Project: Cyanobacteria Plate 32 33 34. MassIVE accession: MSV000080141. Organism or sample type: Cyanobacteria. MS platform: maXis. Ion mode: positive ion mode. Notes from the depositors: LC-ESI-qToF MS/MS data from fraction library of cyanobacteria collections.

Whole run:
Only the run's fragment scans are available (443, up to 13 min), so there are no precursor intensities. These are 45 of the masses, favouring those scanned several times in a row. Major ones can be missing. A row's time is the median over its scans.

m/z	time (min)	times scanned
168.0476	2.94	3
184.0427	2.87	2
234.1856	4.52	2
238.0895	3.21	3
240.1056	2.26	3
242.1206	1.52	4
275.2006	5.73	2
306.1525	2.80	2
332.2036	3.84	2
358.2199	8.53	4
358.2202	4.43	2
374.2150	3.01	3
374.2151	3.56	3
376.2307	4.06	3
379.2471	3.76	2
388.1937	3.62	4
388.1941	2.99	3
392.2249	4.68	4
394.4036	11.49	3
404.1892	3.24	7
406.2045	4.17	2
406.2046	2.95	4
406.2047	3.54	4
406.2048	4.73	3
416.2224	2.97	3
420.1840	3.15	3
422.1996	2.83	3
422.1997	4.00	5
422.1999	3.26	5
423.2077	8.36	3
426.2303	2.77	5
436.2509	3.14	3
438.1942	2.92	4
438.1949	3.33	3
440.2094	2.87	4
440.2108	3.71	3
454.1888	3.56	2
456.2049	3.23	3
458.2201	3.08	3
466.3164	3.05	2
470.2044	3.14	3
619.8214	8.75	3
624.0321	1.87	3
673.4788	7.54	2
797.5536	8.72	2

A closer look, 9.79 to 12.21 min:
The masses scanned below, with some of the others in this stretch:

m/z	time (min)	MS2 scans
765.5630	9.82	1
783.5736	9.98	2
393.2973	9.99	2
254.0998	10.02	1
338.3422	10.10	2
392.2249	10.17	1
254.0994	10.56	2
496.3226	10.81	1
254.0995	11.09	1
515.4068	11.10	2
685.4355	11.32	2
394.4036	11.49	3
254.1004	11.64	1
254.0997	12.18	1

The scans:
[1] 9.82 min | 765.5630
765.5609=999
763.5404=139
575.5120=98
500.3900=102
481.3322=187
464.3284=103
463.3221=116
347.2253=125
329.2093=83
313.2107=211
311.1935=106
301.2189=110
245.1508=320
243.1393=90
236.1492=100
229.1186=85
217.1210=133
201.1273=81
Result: Formula: undetermined. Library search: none.

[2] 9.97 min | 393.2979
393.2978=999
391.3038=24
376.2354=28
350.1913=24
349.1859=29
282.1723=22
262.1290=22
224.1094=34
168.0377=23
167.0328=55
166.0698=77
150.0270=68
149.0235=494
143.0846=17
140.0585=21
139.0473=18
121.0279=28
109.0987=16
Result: Ion formula C22H42NaO4+; adduct and structure open. This ion alone may not settle the call.

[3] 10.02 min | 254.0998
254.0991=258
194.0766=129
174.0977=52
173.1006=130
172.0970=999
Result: [M+Na]+ of C10H17NO5; a weak lead is 2-[acetyl(2-acetyloxyethyl)amino]ethyl acetate, CC(=O)OCCN(CCOC(C)=O)C(C)=O or something close to it. Likely class: Carboxylic acids and derivatives.
Assigned peaks:
172.0970 C8H14NO3+ loss of C2H3NaO2
254.0991 C10H17NNaO5+ (precursor)
Structure candidates for C10H17NO5 [M+Na]+, most likely first:
2-[acetyl(2-acetyloxyethyl)amino]ethyl acetate, CC(=O)OCCN(CCOC(C)=O)C(C)=O (0.28)
something else (0.72)

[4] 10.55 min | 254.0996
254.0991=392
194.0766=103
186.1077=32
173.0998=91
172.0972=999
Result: Ion C10H17NNaO5+, likely [M+Na]+ of C10H17NO5; structure open. Likely class: Carboxylic acids and derivatives.
Assigned peaks:
172.0972 C8H14NO3+ loss of C2H3NaO2
254.0991 C10H17NNaO5+ (precursor)
Structure candidates for C10H17NO5 [M+Na]+, most likely first:
2-[acetyl(2-acetyloxyethyl)amino]ethyl acetate, CC(=O)OCCN(CCOC(C)=O)C(C)=O (0.42)
(2-acetamido-3-acetyloxybutyl) acetate, CC(=O)NC(COC(C)=O)C(C)OC(C)=O (0.04)
CC(=O)OCC(COC(C)=O)N(C)C(C)=O (in silico) (0.03)
something else (0.51)

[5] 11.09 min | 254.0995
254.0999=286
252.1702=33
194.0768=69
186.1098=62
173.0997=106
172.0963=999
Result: Ion C10H17NNaO5+, likely [M+Na]+ of C10H17NO5; structure open. Likely class: Carboxylic acids and derivatives.
Assigned peaks:
172.0963 C8H14NO3+ loss of C2H3NaO2
254.0999 C10H17NNaO5+ (precursor)
Structure candidates for C10H17NO5 [M+Na]+, most likely first:
2-[acetyl(2-acetyloxyethyl)amino]ethyl acetate, CC(=O)OCCN(CCOC(C)=O)C(C)=O (0.42)
(2-acetamido-3-acetyloxybutyl) acetate, CC(=O)NC(COC(C)=O)C(C)OC(C)=O (0.04)
CC(=O)OCC(COC(C)=O)N(C)C(C)=O (in silico) (0.03)
something else (0.51)

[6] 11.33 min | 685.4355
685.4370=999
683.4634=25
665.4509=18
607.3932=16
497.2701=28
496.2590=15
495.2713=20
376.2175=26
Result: Best ion formula, uncertain: C42H63NaO4P+. This ion alone may not settle the call.

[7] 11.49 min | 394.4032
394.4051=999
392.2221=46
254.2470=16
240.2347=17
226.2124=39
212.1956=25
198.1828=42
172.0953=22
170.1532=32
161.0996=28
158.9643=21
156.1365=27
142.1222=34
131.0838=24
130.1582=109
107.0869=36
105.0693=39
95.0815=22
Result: Ion C26H52NO+, likely [M+H]+ of C26H51NO; structure open.

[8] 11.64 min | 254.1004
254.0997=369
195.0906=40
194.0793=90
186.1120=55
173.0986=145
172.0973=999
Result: Ion C10H17NNaO5+, likely [M+Na]+ of C10H17NO5; structure open. Likely class: Carboxylic acids and derivatives.
Assigned peaks:
172.0973 C8H14NO3+ loss of C2H3NaO2
186.1120 C9H16NO3+ loss of CHNaO2
194.0793 C8H13NNaO3+ loss of C2H4O2
254.0997 C10H17NNaO5+ (precursor)
Structure candidates for C10H17NO5 [M+Na]+, most likely first:
2-[acetyl(2-acetyloxyethyl)amino]ethyl acetate, CC(=O)OCCN(CCOC(C)=O)C(C)=O (0.42)
(2-acetamido-3-acetyloxybutyl) acetate, CC(=O)NC(COC(C)=O)C(C)OC(C)=O (0.04)
CC(=O)OCC(COC(C)=O)N(C)C(C)=O (in silico) (0.03)
something else (0.51)

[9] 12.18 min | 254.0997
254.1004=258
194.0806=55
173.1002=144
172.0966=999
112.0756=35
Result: Ion C10H17NNaO5+, likely [M+Na]+ of C10H17NO5; structure open. Likely class: Carboxylic acids and derivatives.
Assigned peaks:
172.0966 C8H14NO3+ loss of C2H3NaO2
194.0806 C10H12NO3+
254.1004 C10H17NNaO5+ (precursor)
Structure candidates for C10H17NO5 [M+Na]+, most likely first:
2-[acetyl(2-acetyloxyethyl)amino]ethyl acetate, CC(=O)OCCN(CCOC(C)=O)C(C)=O (0.42)
(2-acetamido-3-acetyloxybutyl) acetate, CC(=O)NC(COC(C)=O)C(C)OC(C)=O (0.04)
CC(=O)OCC(COC(C)=O)N(C)C(C)=O (in silico) (0.03)
something else (0.51)

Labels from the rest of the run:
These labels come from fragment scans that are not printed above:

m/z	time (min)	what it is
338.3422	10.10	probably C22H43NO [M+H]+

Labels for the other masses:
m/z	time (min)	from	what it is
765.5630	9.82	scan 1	unassigned
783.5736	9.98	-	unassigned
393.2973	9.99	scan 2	probably C22H42NaO4+
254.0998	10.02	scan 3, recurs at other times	tentatively 2-[acetyl(2-acetyloxyethyl)amino]ethyl acetate or an isomer, C10H17NO5 [M+Na]+, usually a lab contaminant (perhaps background, or a peak's tail)
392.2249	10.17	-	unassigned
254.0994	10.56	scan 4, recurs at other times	probably C10H17NO5 [M+Na]+ (perhaps background, or a peak's tail)
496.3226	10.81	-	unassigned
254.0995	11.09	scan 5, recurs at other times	probably C10H17NO5 [M+Na]+ (perhaps background, or a peak's tail)
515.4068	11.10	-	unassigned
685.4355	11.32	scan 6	tentatively C42H63NaO4P+
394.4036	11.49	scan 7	probably C26H51NO [M+H]+
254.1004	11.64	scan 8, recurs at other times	probably C10H17NO5 [M+Na]+ (perhaps background, or a peak's tail)
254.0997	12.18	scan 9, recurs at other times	probably C10H17NO5 [M+Na]+ (perhaps background, or a peak's tail)